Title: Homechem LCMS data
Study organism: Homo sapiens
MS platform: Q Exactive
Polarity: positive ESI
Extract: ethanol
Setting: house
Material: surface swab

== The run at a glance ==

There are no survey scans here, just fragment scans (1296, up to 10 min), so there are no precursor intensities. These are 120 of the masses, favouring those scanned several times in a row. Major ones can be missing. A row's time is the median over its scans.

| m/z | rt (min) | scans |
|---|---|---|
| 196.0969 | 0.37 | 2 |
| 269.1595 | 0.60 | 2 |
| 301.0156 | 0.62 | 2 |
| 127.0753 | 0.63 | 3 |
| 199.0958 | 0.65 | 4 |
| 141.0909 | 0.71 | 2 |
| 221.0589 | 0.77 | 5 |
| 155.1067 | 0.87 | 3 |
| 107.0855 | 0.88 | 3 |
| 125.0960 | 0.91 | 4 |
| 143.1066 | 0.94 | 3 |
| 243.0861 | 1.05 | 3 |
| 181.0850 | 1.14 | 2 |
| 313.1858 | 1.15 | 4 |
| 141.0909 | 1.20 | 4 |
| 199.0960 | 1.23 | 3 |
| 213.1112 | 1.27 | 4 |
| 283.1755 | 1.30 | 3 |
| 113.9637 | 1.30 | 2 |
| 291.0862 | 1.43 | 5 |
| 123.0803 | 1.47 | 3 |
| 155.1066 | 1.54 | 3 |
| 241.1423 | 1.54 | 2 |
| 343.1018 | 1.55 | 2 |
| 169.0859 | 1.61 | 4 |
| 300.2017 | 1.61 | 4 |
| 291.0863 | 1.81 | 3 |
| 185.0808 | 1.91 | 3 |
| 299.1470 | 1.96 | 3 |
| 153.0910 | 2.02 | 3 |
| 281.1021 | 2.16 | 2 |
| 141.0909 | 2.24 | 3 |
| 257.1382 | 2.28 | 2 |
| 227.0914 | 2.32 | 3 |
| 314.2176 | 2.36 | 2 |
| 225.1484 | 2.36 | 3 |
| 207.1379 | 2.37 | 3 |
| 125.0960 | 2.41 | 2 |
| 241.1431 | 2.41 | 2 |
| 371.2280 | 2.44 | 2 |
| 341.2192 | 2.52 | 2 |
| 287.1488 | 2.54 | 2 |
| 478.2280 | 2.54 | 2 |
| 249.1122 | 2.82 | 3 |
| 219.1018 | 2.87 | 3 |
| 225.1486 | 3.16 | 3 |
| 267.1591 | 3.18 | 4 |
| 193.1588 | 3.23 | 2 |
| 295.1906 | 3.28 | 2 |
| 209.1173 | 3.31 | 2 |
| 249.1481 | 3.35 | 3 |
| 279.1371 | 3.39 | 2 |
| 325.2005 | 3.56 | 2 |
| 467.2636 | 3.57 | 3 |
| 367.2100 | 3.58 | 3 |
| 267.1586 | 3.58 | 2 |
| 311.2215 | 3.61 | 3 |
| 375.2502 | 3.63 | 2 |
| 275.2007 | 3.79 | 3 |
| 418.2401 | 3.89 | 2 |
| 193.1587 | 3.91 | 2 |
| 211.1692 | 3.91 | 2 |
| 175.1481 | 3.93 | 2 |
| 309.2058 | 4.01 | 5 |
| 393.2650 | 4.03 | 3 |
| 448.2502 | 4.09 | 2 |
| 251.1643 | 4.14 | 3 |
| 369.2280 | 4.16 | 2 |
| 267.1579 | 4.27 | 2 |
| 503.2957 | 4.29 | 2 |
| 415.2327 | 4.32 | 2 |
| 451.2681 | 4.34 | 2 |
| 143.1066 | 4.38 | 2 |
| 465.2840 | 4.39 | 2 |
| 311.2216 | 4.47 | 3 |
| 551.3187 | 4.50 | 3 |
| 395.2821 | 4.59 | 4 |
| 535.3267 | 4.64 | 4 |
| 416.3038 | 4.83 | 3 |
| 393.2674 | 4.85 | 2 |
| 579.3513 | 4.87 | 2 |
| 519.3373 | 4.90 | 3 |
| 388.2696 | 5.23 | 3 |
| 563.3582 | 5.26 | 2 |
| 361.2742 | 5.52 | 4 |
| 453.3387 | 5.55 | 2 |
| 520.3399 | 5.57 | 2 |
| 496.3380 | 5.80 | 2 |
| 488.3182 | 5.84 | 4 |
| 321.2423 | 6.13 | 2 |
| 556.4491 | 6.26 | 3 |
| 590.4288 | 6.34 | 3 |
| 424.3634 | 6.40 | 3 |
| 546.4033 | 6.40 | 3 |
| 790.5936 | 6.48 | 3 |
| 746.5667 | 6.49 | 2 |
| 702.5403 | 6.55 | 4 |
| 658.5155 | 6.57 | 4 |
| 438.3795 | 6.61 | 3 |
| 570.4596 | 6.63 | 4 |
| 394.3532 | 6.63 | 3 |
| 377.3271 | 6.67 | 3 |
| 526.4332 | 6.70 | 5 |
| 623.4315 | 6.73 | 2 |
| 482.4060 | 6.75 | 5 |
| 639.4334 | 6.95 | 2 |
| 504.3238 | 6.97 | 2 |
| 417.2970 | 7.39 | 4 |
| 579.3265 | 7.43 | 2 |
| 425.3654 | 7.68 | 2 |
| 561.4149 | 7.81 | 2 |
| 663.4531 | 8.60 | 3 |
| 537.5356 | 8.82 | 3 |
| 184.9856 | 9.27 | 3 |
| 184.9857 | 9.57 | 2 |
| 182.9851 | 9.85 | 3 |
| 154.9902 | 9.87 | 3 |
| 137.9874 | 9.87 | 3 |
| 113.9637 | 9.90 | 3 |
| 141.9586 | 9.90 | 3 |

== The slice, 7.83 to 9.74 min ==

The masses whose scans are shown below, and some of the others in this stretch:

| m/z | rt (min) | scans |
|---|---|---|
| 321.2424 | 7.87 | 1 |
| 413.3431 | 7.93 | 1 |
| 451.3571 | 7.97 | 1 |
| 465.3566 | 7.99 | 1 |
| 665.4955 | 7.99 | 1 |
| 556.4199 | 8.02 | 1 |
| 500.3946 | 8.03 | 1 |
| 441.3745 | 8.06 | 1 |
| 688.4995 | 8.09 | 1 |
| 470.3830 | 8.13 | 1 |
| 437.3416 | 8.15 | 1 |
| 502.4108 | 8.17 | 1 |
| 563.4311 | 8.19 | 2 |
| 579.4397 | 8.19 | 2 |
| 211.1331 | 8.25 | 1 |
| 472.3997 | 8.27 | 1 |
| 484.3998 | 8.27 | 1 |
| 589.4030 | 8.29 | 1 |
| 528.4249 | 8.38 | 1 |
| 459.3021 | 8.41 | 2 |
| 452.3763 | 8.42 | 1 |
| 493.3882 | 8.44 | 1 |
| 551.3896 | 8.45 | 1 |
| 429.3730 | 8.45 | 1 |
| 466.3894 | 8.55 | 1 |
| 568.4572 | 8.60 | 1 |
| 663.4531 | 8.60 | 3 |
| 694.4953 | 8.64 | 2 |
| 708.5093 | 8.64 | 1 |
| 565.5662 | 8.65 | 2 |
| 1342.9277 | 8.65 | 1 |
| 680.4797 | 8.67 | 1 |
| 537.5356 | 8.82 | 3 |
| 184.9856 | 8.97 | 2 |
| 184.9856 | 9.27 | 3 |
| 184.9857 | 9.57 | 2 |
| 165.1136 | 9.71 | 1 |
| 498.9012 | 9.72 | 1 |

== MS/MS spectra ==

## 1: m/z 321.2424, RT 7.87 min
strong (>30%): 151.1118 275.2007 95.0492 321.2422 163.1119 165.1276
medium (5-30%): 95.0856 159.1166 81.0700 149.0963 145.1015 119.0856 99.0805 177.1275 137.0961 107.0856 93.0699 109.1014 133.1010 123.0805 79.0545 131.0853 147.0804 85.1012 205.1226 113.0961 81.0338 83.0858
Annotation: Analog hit: FA 18:3;O2 | [M+H-H2O]+ | delta +28.0313 | +C2H4. Ion formula C20H33O3+. The link is tentative.
Peak formulas, by exact mass: 79.0545 = C6H7+; 81.0338 = C5H5O+; 81.0700 = C6H9+; 83.0858 = C6H11+; 93.0699 = C7H9+; 95.0492 = C6H7O+; 95.0856 = C7H11+; 99.0805 = C6H11O+; 107.0856 = C8H11+; 109.1014 = C8H13+; 119.0856 = C9H11+; 123.0805 = C8H11O+; 131.0853 = C10H11+; 133.1010 = C10H13+; 137.0961 = C9H13O+; 145.1015 = C11H13+; 147.0804 = C10H11O+; 149.0963 = C10H13O+; 151.1118 = C10H15O+; 159.1166 = C12H15+; 163.1119 = C11H15O+; 165.1276 = C11H17O+; 177.1275 = C12H17O+; 205.1226 = C13H17O2+; 275.2007 = C18H27O2+ (loss of C2H6O); 321.2422 = C20H33O3+ (precursor)

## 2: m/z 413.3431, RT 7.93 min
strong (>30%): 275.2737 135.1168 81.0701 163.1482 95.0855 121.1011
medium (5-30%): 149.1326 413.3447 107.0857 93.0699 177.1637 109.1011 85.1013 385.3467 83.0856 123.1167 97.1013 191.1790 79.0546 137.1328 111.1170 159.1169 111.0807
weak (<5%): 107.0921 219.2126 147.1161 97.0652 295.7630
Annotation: Composition C28H45O2+; not identified further.
Peak formulas, by exact mass: 79.0546 = C6H7+; 81.0701 = C6H9+; 83.0856 = C6H11+; 85.1013 = C6H13+; 93.0699 = C7H9+; 95.0855 = C7H11+; 97.1013 = C7H13+; 107.0857 = C8H11+; 109.1011 = C8H13+; 111.0807 = C7H11O+; 111.1170 = C8H15+; 121.1011 = C9H13+; 123.1167 = C9H15+; 135.1168 = C10H15+; 137.1328 = C10H17+; 149.1326 = C11H17+; 159.1169 = C12H15+; 163.1482 = C12H19+; 177.1637 = C13H21+; 191.1790 = C14H23+; 275.2737 = C20H35+; 385.3467 = C27H45O+ (loss of CO); 413.3447 = C28H45O2+ (precursor)

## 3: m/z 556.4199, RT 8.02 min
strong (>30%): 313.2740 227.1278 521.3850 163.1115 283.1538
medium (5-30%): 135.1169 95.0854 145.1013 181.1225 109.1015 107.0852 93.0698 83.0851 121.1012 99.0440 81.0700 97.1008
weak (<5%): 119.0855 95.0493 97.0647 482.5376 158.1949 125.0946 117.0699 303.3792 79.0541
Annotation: Likely formula C31H54O7 ([M+NH4]+, ion C31H58NO7+). Likely class: Glycerolipids.
Peak formulas, by exact mass: 81.0700 = C6H9+; 83.0851 = C6H11+; 93.0698 = C7H9+; 95.0493 = C6H7O+; 95.0854 = C7H11+; 97.0647 = C6H9O+; 97.1008 = C7H13+; 99.0440 = C5H7O2+; 107.0852 = C8H11+; 109.1015 = C8H13+; 117.0699 = C9H9+; 119.0855 = C9H11+; 121.1012 = C9H13+; 135.1169 = C10H15+; 145.1013 = C11H13+; 163.1115 = C11H15O+; 181.1225 = C11H17O2+; 227.1278 = C12H19O4+; 283.1538 = C15H23O5+; 313.2740 = C19H37O3+; 521.3850 = C31H53O6+ (loss of H2O + NH3)

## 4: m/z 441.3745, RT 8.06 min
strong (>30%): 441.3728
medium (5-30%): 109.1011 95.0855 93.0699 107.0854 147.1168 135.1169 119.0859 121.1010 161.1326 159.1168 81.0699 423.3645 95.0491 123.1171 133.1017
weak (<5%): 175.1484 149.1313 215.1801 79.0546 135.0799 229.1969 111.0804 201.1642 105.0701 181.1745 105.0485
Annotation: Composition C30H49O2+; not identified further. Likely class: Prenol lipids.
Peak formulas, by exact mass: 79.0546 = C6H7+; 81.0699 = C6H9+; 93.0699 = C7H9+; 95.0491 = C6H7O+; 95.0855 = C7H11+; 105.0701 = C8H9+; 107.0854 = C8H11+; 109.1011 = C8H13+; 111.0804 = C7H11O+; 119.0859 = C9H11+; 121.1010 = C9H13+; 123.1171 = C9H15+; 133.1017 = C10H13+; 135.0799 = C9H11O+; 135.1169 = C10H15+; 147.1168 = C11H15+; 159.1168 = C12H15+; 161.1326 = C12H17+; 175.1484 = C13H19+; 201.1642 = C15H21+; 215.1801 = C16H23+; 441.3728 = C30H49O2+ (precursor)

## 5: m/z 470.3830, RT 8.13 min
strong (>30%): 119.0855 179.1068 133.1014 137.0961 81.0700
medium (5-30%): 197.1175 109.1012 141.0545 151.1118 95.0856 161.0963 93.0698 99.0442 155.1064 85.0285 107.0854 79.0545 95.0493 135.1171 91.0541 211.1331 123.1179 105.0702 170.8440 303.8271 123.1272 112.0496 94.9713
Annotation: Best ion formula, uncertain: C27H52NO5+.
Peak formulas, by exact mass: 79.0545 = C6H7+; 81.0700 = C6H9+; 85.0285 = C4H5O2+; 91.0541 = C7H7+; 93.0698 = C7H9+; 95.0493 = C6H7O+; 95.0856 = C7H11+; 99.0442 = C5H7O2+; 105.0702 = C8H9+; 107.0854 = C8H11+; 109.1012 = C8H13+; 119.0855 = C9H11+; 133.1014 = C10H13+; 135.1171 = C10H15+; 137.0961 = C9H13O+; 141.0545 = C7H9O3+; 151.1118 = C10H15O+; 155.1064 = C9H15O2+; 161.0963 = C11H13O+; 179.1068 = C11H15O2+; 197.1175 = C11H17O3+; 211.1331 = C12H19O3+

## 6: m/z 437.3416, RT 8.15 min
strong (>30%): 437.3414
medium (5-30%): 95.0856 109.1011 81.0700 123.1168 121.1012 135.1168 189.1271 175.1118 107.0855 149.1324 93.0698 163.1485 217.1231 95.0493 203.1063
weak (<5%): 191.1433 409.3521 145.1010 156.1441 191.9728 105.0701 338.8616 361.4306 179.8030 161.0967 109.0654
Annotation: Composition C30H45O2+; not identified further.
Peak formulas, by exact mass: 81.0700 = C6H9+; 93.0698 = C7H9+; 95.0493 = C6H7O+; 95.0856 = C7H11+; 105.0701 = C8H9+; 107.0855 = C8H11+; 109.0654 = C7H9O+; 109.1011 = C8H13+; 121.1012 = C9H13+; 123.1168 = C9H15+; 135.1168 = C10H15+; 145.1010 = C11H13+; 149.1324 = C11H17+; 161.0967 = C11H13O+; 163.1485 = C12H19+; 175.1118 = C12H15O+; 189.1271 = C13H17O+; 191.1433 = C13H19O+; 203.1063 = C13H15O2+; 217.1231 = C14H17O2+; 437.3414 = C30H45O2+ (precursor)

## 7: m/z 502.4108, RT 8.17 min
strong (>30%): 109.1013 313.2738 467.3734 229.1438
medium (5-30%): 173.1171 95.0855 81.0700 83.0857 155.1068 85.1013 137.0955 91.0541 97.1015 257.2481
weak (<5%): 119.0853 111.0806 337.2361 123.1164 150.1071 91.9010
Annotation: Best ion formula, uncertain: C28H56NO6+.
Peak formulas, by exact mass: 81.0700 = C6H9+; 83.0857 = C6H11+; 85.1013 = C6H13+; 91.0541 = C7H7+; 95.0855 = C7H11+; 97.1015 = C7H13+; 109.1013 = C8H13+; 111.0806 = C7H11O+; 119.0853 = C9H11+; 137.0955 = C9H13O+; 155.1068 = C9H15O2+; 173.1171 = C9H17O3+; 229.1438 = C12H21O4+; 257.2481 = C16H33O2+; 313.2738 = C19H37O3+; 467.3734 = C28H51O5+ (loss of H2O + NH3)

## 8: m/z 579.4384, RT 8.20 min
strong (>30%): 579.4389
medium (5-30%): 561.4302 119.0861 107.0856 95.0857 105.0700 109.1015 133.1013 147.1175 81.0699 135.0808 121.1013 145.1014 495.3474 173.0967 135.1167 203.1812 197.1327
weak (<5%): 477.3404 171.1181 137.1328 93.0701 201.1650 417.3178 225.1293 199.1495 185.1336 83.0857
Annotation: Composition C38H59O4+; not identified further.
Peak formulas, by exact mass: 81.0699 = C6H9+; 83.0857 = C6H11+; 93.0701 = C7H9+; 95.0857 = C7H11+; 105.0700 = C8H9+; 107.0856 = C8H11+; 109.1015 = C8H13+; 119.0861 = C9H11+; 121.1013 = C9H13+; 133.1013 = C10H13+; 135.0808 = C9H11O+; 135.1167 = C10H15+; 137.1328 = C10H17+; 145.1014 = C11H13+; 147.1175 = C11H15+; 173.0967 = C12H13O+; 197.1327 = C15H17+; 495.3474 = C32H47O4+ (loss of C6H12); 561.4302 = C38H57O3+ (loss of H2O); 579.4389 = C38H59O4+ (precursor)

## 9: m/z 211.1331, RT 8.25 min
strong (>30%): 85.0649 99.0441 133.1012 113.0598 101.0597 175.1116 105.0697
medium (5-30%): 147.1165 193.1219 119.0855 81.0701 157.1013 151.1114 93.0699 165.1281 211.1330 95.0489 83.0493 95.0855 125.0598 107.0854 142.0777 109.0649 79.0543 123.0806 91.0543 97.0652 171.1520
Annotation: Composition C12H19O3+; not identified further.
Peak formulas, by exact mass: 79.0543 = C6H7+; 81.0701 = C6H9+; 83.0493 = C5H7O+; 85.0649 = C5H9O+; 91.0543 = C7H7+; 93.0699 = C7H9+; 95.0489 = C6H7O+; 95.0855 = C7H11+; 97.0652 = C6H9O+; 99.0441 = C5H7O2+; 101.0597 = C5H9O2+; 105.0697 = C8H9+; 107.0854 = C8H11+; 109.0649 = C7H9O+; 113.0598 = C6H9O2+ (loss of C6H10O); 119.0855 = C9H11+ (loss of C3H8O3); 123.0806 = C8H11O+ (loss of C4H8O2); 125.0598 = C7H9O2+ (loss of C5H10O); 133.1012 = C10H13+ (loss of C2H6O3); 147.1165 = C11H15+ (loss of CH2O2 + H2O); 151.1114 = C10H15O+ (loss of C2H4O2); 157.1013 = C12H13+ (loss of 3 H2O); 165.1281 = C11H17O+ (loss of CH2O2); 175.1116 = C12H15O+ (loss of 2 H2O); 193.1219 = C12H17O2+ (loss of H2O); 211.1330 = C12H19O3+ (precursor)

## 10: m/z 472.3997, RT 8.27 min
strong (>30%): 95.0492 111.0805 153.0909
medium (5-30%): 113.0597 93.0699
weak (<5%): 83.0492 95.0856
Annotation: Level 4: C27H54NO5+.
Peak formulas, by exact mass: 83.0492 = C5H7O+; 93.0699 = C7H9+; 95.0492 = C6H7O+; 111.0805 = C7H11O+; 113.0597 = C6H9O2+; 153.0909 = C9H13O2+

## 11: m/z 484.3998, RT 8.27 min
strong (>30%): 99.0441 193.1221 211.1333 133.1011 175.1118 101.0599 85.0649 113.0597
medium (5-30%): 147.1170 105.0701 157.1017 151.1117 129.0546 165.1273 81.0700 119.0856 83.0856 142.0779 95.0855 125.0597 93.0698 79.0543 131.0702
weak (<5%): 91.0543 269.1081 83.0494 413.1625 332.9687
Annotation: Composition C28H54NO5+; not identified further.
Peak formulas, by exact mass: 79.0543 = C6H7+; 81.0700 = C6H9+; 83.0494 = C5H7O+; 83.0856 = C6H11+; 85.0649 = C5H9O+; 91.0543 = C7H7+; 93.0698 = C7H9+; 95.0855 = C7H11+; 99.0441 = C5H7O2+; 101.0599 = C5H9O2+; 105.0701 = C8H9+; 113.0597 = C6H9O2+; 119.0856 = C9H11+; 125.0597 = C7H9O2+; 129.0546 = C6H9O3+; 131.0702 = C6H11O3+; 133.1011 = C10H13+; 147.1170 = C11H15+; 151.1117 = C10H15O+; 157.1017 = C12H13+; 165.1273 = C11H17O+; 175.1118 = C12H15O+; 193.1221 = C12H17O2+; 211.1333 = C12H19O3+

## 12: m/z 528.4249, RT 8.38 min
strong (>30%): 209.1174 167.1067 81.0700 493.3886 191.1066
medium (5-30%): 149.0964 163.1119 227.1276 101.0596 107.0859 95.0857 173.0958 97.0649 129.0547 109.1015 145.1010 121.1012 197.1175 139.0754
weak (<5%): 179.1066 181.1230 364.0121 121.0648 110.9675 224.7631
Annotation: Likely formula C30H54O6 ([M+NH4]+, ion C30H58NO6+).
Peak formulas, by exact mass: 81.0700 = C6H9+; 95.0857 = C7H11+; 97.0649 = C6H9O+; 101.0596 = C5H9O2+; 107.0859 = C8H11+; 109.1015 = C8H13+; 121.1012 = C9H13+; 129.0547 = C6H9O3+; 139.0754 = C8H11O2+; 145.1010 = C11H13+; 149.0964 = C10H13O+; 163.1119 = C11H15O+; 167.1067 = C10H15O2+; 173.0958 = C12H13O+; 179.1066 = C11H15O2+; 181.1230 = C11H17O2+; 191.1066 = C12H15O2+; 197.1175 = C11H17O3+; 209.1174 = C12H17O3+; 227.1276 = C12H19O4+; 493.3886 = C30H53O5+ (loss of H2O + NH3)

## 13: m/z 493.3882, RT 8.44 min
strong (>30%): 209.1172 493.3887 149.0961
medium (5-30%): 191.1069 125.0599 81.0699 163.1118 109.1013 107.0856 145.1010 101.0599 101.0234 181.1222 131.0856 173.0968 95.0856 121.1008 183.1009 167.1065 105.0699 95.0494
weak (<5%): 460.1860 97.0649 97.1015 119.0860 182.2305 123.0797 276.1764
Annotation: Elutes with scan 12, and the two masses fit one molecule, C30H54O6, as [M+NH4]+ there and [M+H-H2O]+ here. So this ion is probably C30H53O5+.
Peak formulas, by exact mass: 81.0699 = C6H9+; 95.0494 = C6H7O+; 95.0856 = C7H11+; 97.0649 = C6H9O+; 97.1015 = C7H13+; 101.0234 = C4H5O3+; 101.0599 = C5H9O2+; 105.0699 = C8H9+; 107.0856 = C8H11+; 109.1013 = C8H13+; 119.0860 = C9H11+; 121.1008 = C9H13+; 123.0797 = C8H11O+; 125.0599 = C7H9O2+; 131.0856 = C10H11+; 145.1010 = C11H13+; 149.0961 = C10H13O+; 163.1118 = C11H15O+; 167.1065 = C10H15O2+; 173.0968 = C12H13O+; 181.1222 = C11H17O2+; 183.1009 = C10H15O3+; 191.1069 = C12H15O2+; 209.1172 = C12H17O3+; 493.3887 = C30H53O5+ (precursor)

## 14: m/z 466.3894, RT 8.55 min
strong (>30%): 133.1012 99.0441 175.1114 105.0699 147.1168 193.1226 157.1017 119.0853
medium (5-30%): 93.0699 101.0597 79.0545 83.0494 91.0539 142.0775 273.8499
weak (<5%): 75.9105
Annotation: Composition C28H52NO4+; not identified further.
Peak formulas, by exact mass: 79.0545 = C6H7+; 83.0494 = C5H7O+; 91.0539 = C7H7+; 93.0699 = C7H9+; 99.0441 = C5H7O2+; 101.0597 = C5H9O2+; 105.0699 = C8H9+; 119.0853 = C9H11+; 133.1012 = C10H13+; 147.1168 = C11H15+; 157.1017 = C12H13+; 175.1114 = C12H15O+; 193.1226 = C12H17O2+

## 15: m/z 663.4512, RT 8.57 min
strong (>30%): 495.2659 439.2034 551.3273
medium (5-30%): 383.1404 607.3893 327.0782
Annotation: Neutral formula C42H63O4P ([M+H]+); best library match Tris(2,4-di-tert-butylphenyl)phosphate, SMILES O(c1ccc(C(C)(C)C)cc1C(C)(C)C)P(=O)(Oc1ccc(C(C)(C)C)cc1C(C)(C)C)Oc1ccc(C(C)(C)C)cc1C(C)(C)C. Class: Organic phosphoric acids and derivatives.
Peak formulas, by exact mass: 383.1404 = C22H24O4P+; 439.2034 = C26H32O4P+; 495.2659 = C30H40O4P+; 551.3273 = C34H48O4P+; 607.3893 = C38H56O4P+ (loss of C4H8)

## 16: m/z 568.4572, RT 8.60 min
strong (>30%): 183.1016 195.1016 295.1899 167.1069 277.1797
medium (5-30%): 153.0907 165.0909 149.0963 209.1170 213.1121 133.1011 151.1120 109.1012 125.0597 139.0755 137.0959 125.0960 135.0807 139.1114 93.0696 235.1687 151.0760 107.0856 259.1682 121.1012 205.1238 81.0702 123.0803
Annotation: Likely formula C33H58O6 ([M+NH4]+, ion C33H62NO6+).
Peak formulas, by exact mass: 81.0702 = C6H9+; 93.0696 = C7H9+; 107.0856 = C8H11+; 109.1012 = C8H13+; 121.1012 = C9H13+; 123.0803 = C8H11O+; 125.0597 = C7H9O2+; 125.0960 = C8H13O+; 133.1011 = C10H13+; 135.0807 = C9H11O+; 137.0959 = C9H13O+; 139.0755 = C8H11O2+; 139.1114 = C9H15O+; 149.0963 = C10H13O+; 151.0760 = C9H11O2+; 151.1120 = C10H15O+; 153.0907 = C9H13O2+; 165.0909 = C10H13O2+; 167.1069 = C10H15O2+; 183.1016 = C10H15O3+; 195.1016 = C11H15O3+; 209.1170 = C12H17O3+; 213.1121 = C11H17O4+; 235.1687 = C15H23O2+; 259.1682 = C17H23O2+; 277.1797 = C17H25O3+; 295.1899 = C17H27O4+

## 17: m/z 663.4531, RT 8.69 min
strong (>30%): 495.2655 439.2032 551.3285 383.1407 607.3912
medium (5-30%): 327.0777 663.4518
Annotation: Putatively Tris(2,4-di-tert-butylphenyl)phosphate (C42H63O4P, [M+H]+): CC(C)(C)c1ccc(OP(=O)(Oc2ccc(C(C)(C)C)cc2C(C)(C)C)Oc2ccc(C(C)(C)C)cc2C(C)(C)C)c(C(C)(C)C)c1. (Organic phosphoric acids and derivatives).
Peak formulas, by exact mass: 383.1407 = C22H24O4P+; 439.2032 = C26H32O4P+; 495.2655 = C30H40O4P+; 551.3285 = C34H48O4P+; 607.3912 = C38H56O4P+ (loss of C4H8); 663.4518 = C42H64O4P+ (precursor)

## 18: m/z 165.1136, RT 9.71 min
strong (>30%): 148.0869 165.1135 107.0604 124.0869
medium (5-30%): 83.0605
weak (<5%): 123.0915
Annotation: Composition C8H13N4+; not identified further.
Peak formulas, by exact mass: 83.0605 = C4H7N2+ (loss of C4H6N2); 107.0604 = C6H7N2+ (loss of C2H6N2); 123.0915 = C7H11N2+ (loss of CH2N2); 124.0869 = C6H10N3+ (loss of C2H3N); 148.0869 = C8H10N3+ (loss of NH3); 165.1135 = C8H13N4+ (precursor)

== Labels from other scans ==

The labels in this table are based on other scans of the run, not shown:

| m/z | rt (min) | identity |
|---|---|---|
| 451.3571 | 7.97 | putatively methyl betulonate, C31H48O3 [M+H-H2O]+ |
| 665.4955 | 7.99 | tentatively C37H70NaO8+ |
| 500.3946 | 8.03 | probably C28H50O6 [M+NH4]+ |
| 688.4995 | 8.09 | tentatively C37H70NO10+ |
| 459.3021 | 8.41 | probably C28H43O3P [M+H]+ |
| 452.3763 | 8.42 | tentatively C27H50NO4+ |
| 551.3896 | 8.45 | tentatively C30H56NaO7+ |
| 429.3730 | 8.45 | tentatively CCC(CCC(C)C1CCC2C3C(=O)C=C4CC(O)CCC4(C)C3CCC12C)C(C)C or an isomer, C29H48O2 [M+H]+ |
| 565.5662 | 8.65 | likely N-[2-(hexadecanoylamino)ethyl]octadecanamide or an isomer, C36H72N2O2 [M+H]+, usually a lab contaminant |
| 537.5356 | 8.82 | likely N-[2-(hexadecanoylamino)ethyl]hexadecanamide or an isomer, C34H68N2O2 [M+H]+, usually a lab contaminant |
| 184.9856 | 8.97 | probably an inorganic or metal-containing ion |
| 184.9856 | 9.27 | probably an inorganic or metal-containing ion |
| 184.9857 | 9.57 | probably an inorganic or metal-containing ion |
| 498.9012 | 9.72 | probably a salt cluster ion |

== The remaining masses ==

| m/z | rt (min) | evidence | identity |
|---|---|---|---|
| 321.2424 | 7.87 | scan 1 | C20H33O3+ |
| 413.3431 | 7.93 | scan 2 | C28H45O2+ |
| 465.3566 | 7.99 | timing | probably [M+H-H2O]+ of the molecule that gives 500.3946 (C28H50O6) |
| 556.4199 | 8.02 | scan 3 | probably C31H54O7 [M+NH4]+ |
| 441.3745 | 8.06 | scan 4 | C30H49O2+ |
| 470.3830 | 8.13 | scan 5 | tentatively C27H52NO5+ |
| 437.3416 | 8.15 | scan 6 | C30H45O2+ |
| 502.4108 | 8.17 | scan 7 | tentatively C28H56NO6+ |
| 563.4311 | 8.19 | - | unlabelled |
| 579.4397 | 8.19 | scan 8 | C38H59O4+ |
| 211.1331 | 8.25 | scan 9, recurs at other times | C12H19O3+ (perhaps background, or a peak's tail) |
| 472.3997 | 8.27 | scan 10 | C27H54NO5+ |
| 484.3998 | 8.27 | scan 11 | C28H54NO5+ |
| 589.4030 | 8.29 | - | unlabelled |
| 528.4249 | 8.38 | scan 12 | probably C30H54O6 [M+NH4]+ |
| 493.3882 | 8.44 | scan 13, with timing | probably [M+H-H2O]+ of the molecule that gives 528.4249 (C30H54O6) |
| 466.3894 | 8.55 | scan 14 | C28H52NO4+ |
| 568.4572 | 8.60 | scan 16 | probably C33H58O6 [M+NH4]+ |
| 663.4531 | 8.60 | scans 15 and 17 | putatively Tris(2,4-di-tert-butylphenyl)phosphate, C42H63O4P [M+H]+, usually a lab contaminant |
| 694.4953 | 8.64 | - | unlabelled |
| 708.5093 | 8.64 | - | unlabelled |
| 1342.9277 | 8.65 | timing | probably [2M+NH4]+ of the molecule that gives 663.4531 (putatively Tris(2,4-di-tert-butylphenyl)phosphate), usually a lab contaminant |
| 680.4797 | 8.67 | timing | probably [M+NH4]+ of the molecule that gives 663.4531 (putatively Tris(2,4-di-tert-butylphenyl)phosphate), usually a lab contaminant |
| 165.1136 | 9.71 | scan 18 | C8H13N4+ |

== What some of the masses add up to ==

- At 8.03 min, 2 masses probably come from one molecule, C28H50O6: 500.3946 [M+NH4]+ and 465.3566 [M+H-H2O]+.
- At 8.38 min, 2 masses probably come from one molecule, C30H54O6: 528.4249 [M+NH4]+ and 493.3882 [M+H-H2O]+.
- At 8.60 min, 3 masses probably come from one molecule, putatively Tris(2,4-di-tert-butylphenyl)phosphate (C42H63O4P), usually a lab contaminant: 663.4531 [M+H]+, 680.4797 [M+NH4]+ and 1342.9277 [2M+NH4]+.